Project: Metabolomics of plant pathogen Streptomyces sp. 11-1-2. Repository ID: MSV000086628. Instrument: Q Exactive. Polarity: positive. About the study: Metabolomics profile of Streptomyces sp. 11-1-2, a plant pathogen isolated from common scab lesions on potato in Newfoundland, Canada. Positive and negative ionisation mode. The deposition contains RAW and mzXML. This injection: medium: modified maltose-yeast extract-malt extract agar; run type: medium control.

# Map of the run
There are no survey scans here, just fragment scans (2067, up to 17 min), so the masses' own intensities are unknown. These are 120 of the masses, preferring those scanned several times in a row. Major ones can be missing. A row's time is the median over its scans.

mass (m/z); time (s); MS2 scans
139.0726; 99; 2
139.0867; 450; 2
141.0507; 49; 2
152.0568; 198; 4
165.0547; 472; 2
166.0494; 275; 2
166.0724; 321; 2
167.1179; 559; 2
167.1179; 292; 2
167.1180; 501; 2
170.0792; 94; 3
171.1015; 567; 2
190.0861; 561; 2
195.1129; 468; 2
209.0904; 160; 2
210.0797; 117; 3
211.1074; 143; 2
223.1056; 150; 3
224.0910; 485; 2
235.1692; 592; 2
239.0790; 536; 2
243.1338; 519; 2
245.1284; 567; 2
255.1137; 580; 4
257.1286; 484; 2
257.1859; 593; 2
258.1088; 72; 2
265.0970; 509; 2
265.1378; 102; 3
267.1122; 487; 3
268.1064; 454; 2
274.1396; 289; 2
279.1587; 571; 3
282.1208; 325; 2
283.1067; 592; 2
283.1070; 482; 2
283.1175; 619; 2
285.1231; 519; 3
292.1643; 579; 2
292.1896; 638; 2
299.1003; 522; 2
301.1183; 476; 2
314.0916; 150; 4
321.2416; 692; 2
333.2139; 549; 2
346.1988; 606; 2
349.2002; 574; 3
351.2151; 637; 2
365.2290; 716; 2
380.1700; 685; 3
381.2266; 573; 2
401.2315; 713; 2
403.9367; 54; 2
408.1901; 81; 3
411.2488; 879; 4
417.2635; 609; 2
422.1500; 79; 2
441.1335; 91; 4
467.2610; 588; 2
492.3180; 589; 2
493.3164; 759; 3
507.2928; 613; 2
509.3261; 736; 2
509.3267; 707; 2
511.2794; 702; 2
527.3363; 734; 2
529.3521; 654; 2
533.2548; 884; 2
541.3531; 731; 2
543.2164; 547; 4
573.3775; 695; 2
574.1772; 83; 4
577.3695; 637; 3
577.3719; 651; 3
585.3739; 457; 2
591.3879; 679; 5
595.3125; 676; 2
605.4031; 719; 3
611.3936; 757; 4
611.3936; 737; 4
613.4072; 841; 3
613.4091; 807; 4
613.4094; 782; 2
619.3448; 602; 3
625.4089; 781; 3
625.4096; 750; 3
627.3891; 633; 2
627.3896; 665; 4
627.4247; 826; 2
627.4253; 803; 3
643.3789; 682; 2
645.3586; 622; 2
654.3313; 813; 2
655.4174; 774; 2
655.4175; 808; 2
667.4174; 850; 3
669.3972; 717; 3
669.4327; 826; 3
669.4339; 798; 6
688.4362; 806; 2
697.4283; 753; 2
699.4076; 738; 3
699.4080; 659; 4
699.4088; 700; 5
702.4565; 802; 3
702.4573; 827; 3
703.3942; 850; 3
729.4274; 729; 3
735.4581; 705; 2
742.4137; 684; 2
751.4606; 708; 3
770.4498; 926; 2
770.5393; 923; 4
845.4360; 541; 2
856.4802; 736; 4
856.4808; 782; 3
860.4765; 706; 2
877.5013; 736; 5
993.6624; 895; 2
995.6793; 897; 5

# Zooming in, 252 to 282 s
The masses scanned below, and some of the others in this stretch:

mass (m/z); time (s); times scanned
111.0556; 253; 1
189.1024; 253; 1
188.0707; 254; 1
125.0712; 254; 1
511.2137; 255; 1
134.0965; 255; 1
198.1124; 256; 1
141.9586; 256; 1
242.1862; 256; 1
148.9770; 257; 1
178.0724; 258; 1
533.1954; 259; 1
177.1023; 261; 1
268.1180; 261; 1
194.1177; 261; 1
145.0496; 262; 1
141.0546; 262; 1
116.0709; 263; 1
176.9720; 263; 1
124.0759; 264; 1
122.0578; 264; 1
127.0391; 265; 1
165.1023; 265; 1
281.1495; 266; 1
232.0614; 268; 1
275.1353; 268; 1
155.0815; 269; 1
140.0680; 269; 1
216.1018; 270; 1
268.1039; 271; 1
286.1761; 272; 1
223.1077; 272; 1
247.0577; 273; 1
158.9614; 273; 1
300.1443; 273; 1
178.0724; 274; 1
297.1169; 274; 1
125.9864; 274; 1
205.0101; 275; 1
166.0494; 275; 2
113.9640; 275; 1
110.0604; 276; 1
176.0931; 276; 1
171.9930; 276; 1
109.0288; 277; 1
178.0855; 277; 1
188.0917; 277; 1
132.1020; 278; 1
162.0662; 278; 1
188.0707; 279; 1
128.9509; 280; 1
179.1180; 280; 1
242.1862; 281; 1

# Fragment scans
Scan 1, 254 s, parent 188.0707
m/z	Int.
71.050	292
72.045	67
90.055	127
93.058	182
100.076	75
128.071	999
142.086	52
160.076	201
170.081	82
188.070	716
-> Ion formula C11H10NO2+; adduct and structure open.

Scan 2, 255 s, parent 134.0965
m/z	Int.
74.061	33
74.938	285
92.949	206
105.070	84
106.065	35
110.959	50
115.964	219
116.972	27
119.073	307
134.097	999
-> [M+H-H2O]+ of C9H13NO, probably Halostachine, CNCC(O)c1ccccc1.

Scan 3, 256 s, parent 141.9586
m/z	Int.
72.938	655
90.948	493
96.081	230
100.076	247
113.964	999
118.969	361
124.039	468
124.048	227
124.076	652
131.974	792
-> Reads as inorganic or metal-containing ion. Estimated probability 0.80.

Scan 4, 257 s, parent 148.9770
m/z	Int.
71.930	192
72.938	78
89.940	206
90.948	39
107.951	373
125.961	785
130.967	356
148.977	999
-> Reads as inorganic or metal-containing ion. Estimated probability 0.80.

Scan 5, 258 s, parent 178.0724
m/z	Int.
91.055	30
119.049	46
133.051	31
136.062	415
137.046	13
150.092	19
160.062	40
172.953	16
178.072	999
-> Ion C7H8N5O+, likely [M+H]+ of C7H7N5O; structure open. Estimated probability 0.97.
Annotated peaks:
- 178.072 = precursor
- 160.062 = C7H6N5+ loss of H2O
- 136.062 = C5H6N5+ loss of C2H2O
- 133.051 = C6H5N4+ loss of CH3NO

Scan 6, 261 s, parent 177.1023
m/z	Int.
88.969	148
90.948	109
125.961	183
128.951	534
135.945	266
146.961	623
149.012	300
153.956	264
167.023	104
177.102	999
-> Best ion formula, uncertain: C10H13N2O+. A better scan would help confirm this. Much of the strong signal is not assigned to this ion.

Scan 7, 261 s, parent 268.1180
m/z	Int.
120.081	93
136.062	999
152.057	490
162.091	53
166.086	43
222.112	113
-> Ion formula C13H18NO5+; adduct and structure open. A better scan would help confirm this.

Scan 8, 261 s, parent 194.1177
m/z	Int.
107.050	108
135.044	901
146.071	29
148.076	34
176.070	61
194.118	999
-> Ion formula C11H16NO2+; adduct and structure open. Estimated probability 1.00.
Annotated peaks:
- 194.118 = precursor
- 135.044 = C8H7O2+ loss of C3H9N
- 107.050 = C7H7O+ loss of C4H9NO

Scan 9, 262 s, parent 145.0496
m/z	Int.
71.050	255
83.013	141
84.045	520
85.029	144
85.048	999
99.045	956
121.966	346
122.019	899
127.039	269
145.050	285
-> Ion formula C6H9O4+; adduct and structure open.

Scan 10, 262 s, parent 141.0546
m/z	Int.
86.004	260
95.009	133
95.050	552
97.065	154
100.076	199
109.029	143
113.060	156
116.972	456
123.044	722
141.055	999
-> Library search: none. Formula: undetermined. Losses from the precursor: H2O to 123.044, CO to 113.060, CO2 to 97.065, CH2O2 to 95.050. Low-mass fragments fit 123.044 C7H7O2+, 113.060 C6H9O2+, 109.029 C6H5O2+, 97.065 C6H9O+, 95.050 C6H7O+.

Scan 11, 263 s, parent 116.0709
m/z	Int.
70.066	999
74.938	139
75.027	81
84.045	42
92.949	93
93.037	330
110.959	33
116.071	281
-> Ion C5H10NO2+, likely [M+H]+ of C5H9NO2; structure open. Estimated probability 0.95.
Ranked candidates for C5H9NO2 [M+H]+:
- Proline, O=C(O)C1CCCN1 (0.40)
- not listed (0.60)
Annotated peaks:
- 116.071 = precursor
- 84.045 = C4H6NO+ loss of CH4O
- 70.066 = C4H8N+ loss of CH2O2

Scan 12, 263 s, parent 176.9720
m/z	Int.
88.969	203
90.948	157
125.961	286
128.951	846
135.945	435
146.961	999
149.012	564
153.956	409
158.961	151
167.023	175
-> Reads as inorganic or metal-containing ion. Estimated probability 0.80.

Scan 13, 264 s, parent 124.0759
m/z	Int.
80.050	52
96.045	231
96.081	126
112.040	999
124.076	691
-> Best ion formula, uncertain: C7H10NO+. Another ion of the same compound would help confirm this.

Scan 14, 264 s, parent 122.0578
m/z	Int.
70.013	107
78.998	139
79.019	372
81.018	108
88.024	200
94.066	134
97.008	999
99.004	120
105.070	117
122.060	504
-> Ion C7H8NO+, likely [M+H]+ of C7H7NO; structure open.

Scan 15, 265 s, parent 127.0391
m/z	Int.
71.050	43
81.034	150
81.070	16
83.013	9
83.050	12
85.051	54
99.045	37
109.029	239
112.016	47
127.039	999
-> Ion formula C6H7O3+; adduct and structure open. Estimated probability 1.00.
Annotated peaks:
- 127.039 = precursor
- 112.016 = C5H4O3+•
- 109.029 = C6H5O2+ loss of H2O
- 99.045 = C5H7O2+ loss of CO
- 83.050 = C5H7O+ loss of CO2
- 81.034 = C5H5O+ loss of CH2O2
- 71.050 = C4H7O+ loss of C2O2

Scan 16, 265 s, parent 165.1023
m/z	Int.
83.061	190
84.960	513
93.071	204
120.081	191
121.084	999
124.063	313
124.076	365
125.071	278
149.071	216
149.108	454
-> Best ion formula, uncertain: C9H13N2O+. The call may need more than this one scan.

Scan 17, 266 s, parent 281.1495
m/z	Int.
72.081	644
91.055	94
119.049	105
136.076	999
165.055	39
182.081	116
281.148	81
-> [M+H]+ of C14H20N2O4; a weak lead is Val-Tyr, CC(C)C(N)C(=O)NC(Cc1ccc(O)cc1)C(=O)O or something close to it. Estimated probability 0.69.
Ranked candidates for C14H20N2O4 [M+H]+:
- Val-Tyr, CC(C)C(N)C(=O)NC(Cc1ccc(O)cc1)C(=O)O (0.22)
- Tyrosyl-Valine, CC(C)C(NC(=O)C(N)Cc1ccc(O)cc1)C(=O)O (0.05)
- not listed (0.73)
Annotated peaks:
- 281.148 = precursor
- 182.081 = C9H12NO3+ loss of C5H9NO
- 136.076 = C8H10NO+ loss of C6H11NO3
- 119.049 = C8H7O+ loss of C6H14N2O3
- 91.055 = C7H7+ loss of C7H14N2O4
- 72.081 = C4H10N+

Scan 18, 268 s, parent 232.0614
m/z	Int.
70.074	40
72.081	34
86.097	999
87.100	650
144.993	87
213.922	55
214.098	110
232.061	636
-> [M+Na]+ of C7H15NO4S; best candidate, uncertain: 3[N-Morpholino]propane sulfonic acid, O=S(=O)(O)CCCN1CCOCC1. The call may need more than this one scan. Estimated probability 0.56.
Ranked candidates for C7H15NO4S [M+Na]+:
- 3[N-Morpholino]propane sulfonic acid, O=S(=O)(O)CCCN1CCOCC1 (0.56)
- not listed (0.44)
Annotated peaks:
- 232.061 = precursor
- 144.993 = C3H6NaO3S+ loss of C4H9NO
- 86.097 = C5H12N+ loss of C2H3NaO4S

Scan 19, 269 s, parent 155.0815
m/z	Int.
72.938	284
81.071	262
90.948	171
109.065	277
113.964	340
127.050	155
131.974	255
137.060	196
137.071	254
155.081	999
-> Ion C7H11N2O2+, likely [M+H]+ of C7H10N2O2; structure open.

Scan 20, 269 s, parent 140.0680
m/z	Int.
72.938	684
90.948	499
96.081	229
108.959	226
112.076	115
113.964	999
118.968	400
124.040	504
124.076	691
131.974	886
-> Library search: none. Formula: undetermined.

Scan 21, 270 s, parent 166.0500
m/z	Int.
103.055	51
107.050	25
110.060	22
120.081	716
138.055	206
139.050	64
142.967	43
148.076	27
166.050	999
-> Best ion formula, uncertain: C8H8NO3+. Another ion of the same compound would help confirm this.

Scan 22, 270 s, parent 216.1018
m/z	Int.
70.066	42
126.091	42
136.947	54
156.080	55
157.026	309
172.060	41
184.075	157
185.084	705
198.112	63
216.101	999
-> Ion C13H14NO2+, likely [M+H]+ of C13H13NO2; structure open. Estimated probability 0.78.
Annotated peaks:
- 216.101 = precursor
- 185.084 = C12H11NO+•
- 184.075 = C12H10NO+ loss of CH4O
- 156.080 = C11H10N+ loss of C2H4O2
- 70.066 = C4H8N+ loss of C9H6O2

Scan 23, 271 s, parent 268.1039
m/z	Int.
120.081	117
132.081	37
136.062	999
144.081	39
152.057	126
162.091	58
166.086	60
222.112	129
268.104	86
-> [M+H]+ of C10H13N5O4; best candidate, uncertain: Adenosine, Nc1ncnc2c1ncn2C1OC(CO)C(O)C1O. Estimated probability 0.65. Class: Purine nucleosides.
Ranked candidates for C10H13N5O4 [M+H]+:
- Adenosine, Nc1ncnc2c1ncn2C1OC(CO)C(O)C1O (0.65)
- not listed (0.35)
Annotated peaks:
- 268.104 = precursor
- 152.057 = C5H6N5O+ loss of C5H8O3
- 136.062 = C5H6N5+ loss of C5H8O4
- 120.081 = C8H10N+ loss of C2H4N4O4

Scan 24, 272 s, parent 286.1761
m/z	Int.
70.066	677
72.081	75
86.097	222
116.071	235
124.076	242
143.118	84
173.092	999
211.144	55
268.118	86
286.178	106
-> [M+H]+ of C13H23N3O4; a weak lead is Ile-Pro-Gly, CCC(C)C(N)C(=O)N1CCCC1C(=O)NCC(=O)O or something close to it. Estimated probability 0.50. Class: Carboxylic acids and derivatives.
Annotated peaks:
- 286.178 = precursor
- 211.144 = C11H19N2O2+ loss of C2H5NO2
- 173.092 = C7H13N2O3+ loss of C6H11NO
- 143.118 = C7H15N2O+ loss of C6H9NO3
- 124.076 = C7H10NO+ loss of C6H14N2O3
- 116.071 = C5H10NO2+ loss of C8H14N2O2
- 86.097 = C5H12N+
- 72.081 = C4H10N+
- 70.066 = C4H8N+

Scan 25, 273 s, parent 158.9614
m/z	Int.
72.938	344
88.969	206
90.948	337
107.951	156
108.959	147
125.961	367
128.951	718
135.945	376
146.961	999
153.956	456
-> Reads as salt cluster ion. Estimated probability 0.80.

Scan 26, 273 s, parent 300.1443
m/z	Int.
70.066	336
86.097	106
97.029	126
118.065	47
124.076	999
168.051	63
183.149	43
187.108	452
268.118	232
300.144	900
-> Best ion formula, uncertain: C14H22NO6+. Estimated probability 0.51.
Annotated peaks:
- 300.144 = precursor
- 268.118 = C13H18NO5+ loss of CH4O
- 168.051 = C4H10NO6+ loss of C10H12
- 124.076 = C7H10NO+ loss of C7H12O5
- 118.065 = C8H8N+ loss of C6H14O6
- 97.029 = C5H5O2+
- 86.097 = C5H12N+
- 70.066 = C4H8N+

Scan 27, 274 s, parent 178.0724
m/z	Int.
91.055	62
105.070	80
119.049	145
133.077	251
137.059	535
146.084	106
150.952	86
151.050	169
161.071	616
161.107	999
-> Best ion formula, uncertain: C7H8N5O+. A better scan would help confirm this. Much of the strong signal is not assigned to this ion.

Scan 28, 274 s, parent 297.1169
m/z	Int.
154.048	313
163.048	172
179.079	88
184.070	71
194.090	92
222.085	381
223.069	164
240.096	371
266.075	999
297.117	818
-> Best ion formula, uncertain: C10H18N4NaO5+. Estimated probability 0.65.
Ranked candidates for C10H18N4O5 [M+Na]+:
- CNC(=O)NCC(NC(=O)CCNC(C)=O)C(=O)O (in silico) (0.13)
- not listed (0.87)
Annotated peaks:
- 297.117 = precursor
- 266.075 = C9H13N3NaO5+ loss of CH5N
- 240.096 = C8H15N3NaO4+ loss of C2H3NO
- 223.069 = C8H12N2NaO4+ loss of C2H6N2O
- 222.085 = C8H13N3NaO3+ loss of C2H5NO2
- 194.090 = C7H13N3NaO2+ loss of C3H5NO3
- 184.070 = C5H11N3NaO3+ loss of C5H7NO2
- 179.079 = C7H12N2NaO2+ loss of C3H6N2O3
- 163.048 = C6H8N2NaO2+ loss of C4H10N2O3
- 154.048 = C5H9NNaO3+ loss of C5H9N3O2

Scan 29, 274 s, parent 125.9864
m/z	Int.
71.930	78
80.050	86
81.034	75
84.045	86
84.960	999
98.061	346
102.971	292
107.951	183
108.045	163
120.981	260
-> Reads as calcium adduct ion (CaC3H4NO2+). Estimated probability 0.65.

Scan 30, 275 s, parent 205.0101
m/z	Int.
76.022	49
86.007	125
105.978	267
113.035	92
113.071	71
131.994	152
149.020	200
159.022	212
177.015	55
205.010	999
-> [M+H]+ of C6H8N2O2S2; a weak lead is 3,4-dithia-7,9-diazabicyclo[4.2.2]decane-8,10-dione, O=C1NC2CSSCC1NC2=O or something close to it. Estimated probability 0.51.
Annotated peaks:
- 205.010 = precursor
- 177.015 = C5H9N2OS2+ loss of CO
- 159.022 = C5H7N2O2S+ loss of CH2S
- 149.020 = C4H9N2S2+ loss of C2O2
- 131.994 = C4H6NS2+ loss of C2H3NO2
- 113.071 = C5H9N2O+ loss of COS2
- 113.035 = C4H5N2O2+ loss of C2H4S2
- 105.978 = C2H4NS2+ loss of C4H5NO2
- 86.007 = C3H4NS+ loss of C3H5NO2S
- 76.022 = C2H6NS+ loss of C4H3NO2S

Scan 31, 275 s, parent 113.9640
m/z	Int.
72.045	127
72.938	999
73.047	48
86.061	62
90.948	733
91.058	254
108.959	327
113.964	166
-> Reads as iron adduct ion (FeC2H4NO+). Estimated probability 0.97.

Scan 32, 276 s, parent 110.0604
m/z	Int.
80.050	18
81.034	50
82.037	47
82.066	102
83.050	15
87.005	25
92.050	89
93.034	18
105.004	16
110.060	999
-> Ion C6H8NO+, likely [M+H]+ of C6H7NO; structure open. Estimated probability 0.71.
Annotated peaks:
- 110.060 = precursor
- 93.034 = C6H5O+ loss of NH3
- 92.050 = C6H6N+ loss of H2O
- 83.050 = C5H7O+ loss of HCN
- 82.066 = C5H8N+ loss of CO
- 81.034 = C5H5O+ loss of CH3N
- 80.050 = C5H6N+ loss of CH2O

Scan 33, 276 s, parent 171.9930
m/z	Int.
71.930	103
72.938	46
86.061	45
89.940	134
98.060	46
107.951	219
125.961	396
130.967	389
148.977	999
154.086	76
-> Reads as inorganic or metal-containing ion. Estimated probability 0.80.

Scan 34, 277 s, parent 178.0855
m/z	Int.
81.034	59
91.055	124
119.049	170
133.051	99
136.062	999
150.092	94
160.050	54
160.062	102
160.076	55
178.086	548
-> Best ion formula, uncertain: C10H12NO2+.

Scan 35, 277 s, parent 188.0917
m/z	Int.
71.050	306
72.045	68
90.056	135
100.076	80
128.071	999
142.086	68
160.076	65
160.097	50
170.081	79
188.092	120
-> Ion C8H14NO4+, likely [M+H]+ of C8H13NO4; structure open. Estimated probability 0.75.
Annotated peaks:
- 188.092 = precursor
- 170.081 = C8H12NO3+ loss of H2O
- 160.097 = C7H14NO3+ loss of CO
- 142.086 = C7H12NO2+ loss of CH2O2
- 128.071 = C6H10NO2+ loss of C2H4O2
- 100.076 = C5H10NO+ loss of C3H4O3
- 90.056 = C3H8NO2+ loss of C5H6O2
- 72.045 = C3H6NO+ loss of C5H8O3
- 71.050 = C4H7O+ loss of C4H7NO3

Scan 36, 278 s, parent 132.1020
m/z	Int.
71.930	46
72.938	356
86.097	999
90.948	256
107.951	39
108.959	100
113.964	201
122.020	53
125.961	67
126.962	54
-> Ion C6H14NO2+, likely [M+H]+ of C6H13NO2; structure open. Estimated probability 0.99.
Ranked candidates for C6H13NO2 [M+H]+:
- Leucine, CC(C)CC(N)C(=O)O (0.34)
- Isoleucine, CCC(C)C(N)C(=O)O (0.06)
- not listed (0.60)
Annotated peaks:
- 86.097 = C5H12N+ loss of CH2O2

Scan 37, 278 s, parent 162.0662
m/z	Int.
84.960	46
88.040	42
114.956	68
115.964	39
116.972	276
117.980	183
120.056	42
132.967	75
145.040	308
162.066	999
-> Ion C8H8N3O+, likely [M+H]+ of C8H7N3O; structure open.

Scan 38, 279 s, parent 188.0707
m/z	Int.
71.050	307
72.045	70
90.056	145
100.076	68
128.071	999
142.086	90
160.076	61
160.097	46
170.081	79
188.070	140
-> Ion formula C11H10NO2+; adduct and structure open.

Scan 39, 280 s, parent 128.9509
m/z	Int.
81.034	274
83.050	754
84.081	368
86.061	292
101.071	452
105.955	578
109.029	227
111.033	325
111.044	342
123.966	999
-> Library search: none. Formula: undetermined.

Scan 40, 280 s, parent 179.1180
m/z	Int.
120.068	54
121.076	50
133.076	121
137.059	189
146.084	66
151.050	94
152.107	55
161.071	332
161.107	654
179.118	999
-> Ion formula C10H15N2O+; adduct and structure open. Estimated probability 0.97.
Annotated peaks:
- 179.118 = precursor
- 161.107 = C10H13N2+ loss of H2O
- 152.107 = C9H14NO+ loss of HCN
- 146.084 = C9H10N2+•
- 133.076 = C8H9N2+ loss of C2H6O
- 121.076 = C7H9N2+ loss of C3H6O

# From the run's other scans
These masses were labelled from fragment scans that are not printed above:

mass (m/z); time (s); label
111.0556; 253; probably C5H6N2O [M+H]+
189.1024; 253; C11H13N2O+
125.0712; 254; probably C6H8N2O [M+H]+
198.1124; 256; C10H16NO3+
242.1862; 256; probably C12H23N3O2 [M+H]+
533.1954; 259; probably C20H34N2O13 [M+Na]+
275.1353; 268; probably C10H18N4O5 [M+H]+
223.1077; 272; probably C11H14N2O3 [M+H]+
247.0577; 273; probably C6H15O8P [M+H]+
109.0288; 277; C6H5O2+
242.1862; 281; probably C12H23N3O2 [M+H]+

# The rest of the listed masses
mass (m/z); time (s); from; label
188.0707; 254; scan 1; probably C11H10NO2+
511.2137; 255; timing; probably [M+H]+ of the molecule that gives 533.1954 (C20H34N2O13)
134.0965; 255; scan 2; likely Halostachine, C9H13NO [M+H-H2O]+
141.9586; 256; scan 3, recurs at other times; probably an inorganic or metal-containing ion (perhaps background, or a peak's tail)
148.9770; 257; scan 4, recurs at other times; probably an inorganic or metal-containing ion (perhaps background, or a peak's tail)
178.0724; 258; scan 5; probably C7H7N5O [M+H]+
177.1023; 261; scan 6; tentatively C10H13N2O+ (the spectrum may be mixed)
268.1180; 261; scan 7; probably C13H18NO5+
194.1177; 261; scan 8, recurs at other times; C11H16NO2+ (perhaps background, or a peak's tail)
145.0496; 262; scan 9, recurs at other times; probably C6H9O4+ (perhaps background, or a peak's tail)
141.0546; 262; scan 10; not assigned
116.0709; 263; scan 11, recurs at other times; probably C5H9NO2 [M+H]+ (perhaps background, or a peak's tail)
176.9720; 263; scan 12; probably an inorganic or metal-containing ion
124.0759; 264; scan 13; tentatively C7H10NO+
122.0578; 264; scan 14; probably C7H7NO [M+H]+
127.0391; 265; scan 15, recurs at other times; C6H7O3+ (perhaps background, or a peak's tail)
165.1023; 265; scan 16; tentatively C9H13N2O+
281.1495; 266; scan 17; tentatively Val-Tyr or an isomer, C14H20N2O4 [M+H]+
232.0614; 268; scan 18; tentatively 3[N-Morpholino]propane sulfonic acid, C7H15NO4S [M+Na]+, usually a lab contaminant
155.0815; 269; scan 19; probably C7H10N2O2 [M+H]+
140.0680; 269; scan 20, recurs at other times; not assigned (perhaps background, or a peak's tail)
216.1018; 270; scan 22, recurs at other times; probably C13H13NO2 [M+H]+ (perhaps background, or a peak's tail)
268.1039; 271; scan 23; tentatively Adenosine, C10H13N5O4 [M+H]+
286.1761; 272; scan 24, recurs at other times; tentatively Ile-Pro-Gly or an isomer, C13H23N3O4 [M+H]+ (perhaps background, or a peak's tail)
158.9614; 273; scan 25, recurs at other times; probably a salt cluster ion (perhaps background, or a peak's tail)
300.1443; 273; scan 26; tentatively C14H22NO6+
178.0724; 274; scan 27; tentatively C7H8N5O+ (the spectrum may be mixed)
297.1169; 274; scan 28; tentatively C10H18N4NaO5+
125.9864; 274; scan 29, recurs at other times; probably a calcium adduct ion (perhaps background, or a peak's tail)
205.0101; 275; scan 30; tentatively 3,4-dithia-7,9-diazabicyclo[4.2.2]decane-8,10-dione or an isomer, C6H8N2O2S2 [M+H]+
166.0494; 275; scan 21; tentatively C8H8NO3+
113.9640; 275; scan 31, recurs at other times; probably an iron adduct ion (perhaps background, or a peak's tail)
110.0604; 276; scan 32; probably C6H7NO [M+H]+
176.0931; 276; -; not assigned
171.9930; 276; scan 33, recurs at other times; probably an inorganic or metal-containing ion (perhaps background, or a peak's tail)
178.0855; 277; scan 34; tentatively C10H12NO2+
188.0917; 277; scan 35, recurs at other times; probably C8H13NO4 [M+H]+ (perhaps background, or a peak's tail)
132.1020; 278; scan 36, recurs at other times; probably C6H13NO2 [M+H]+ (perhaps background, or a peak's tail)
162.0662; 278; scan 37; probably C8H7N3O [M+H]+
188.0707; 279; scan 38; probably C11H10NO2+
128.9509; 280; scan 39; not assigned
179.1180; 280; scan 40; C10H15N2O+

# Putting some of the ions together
- At 259 s, 2 masses probably come from one molecule, C20H34N2O13: 533.1954 [M+Na]+ and 511.2137 [M+H]+.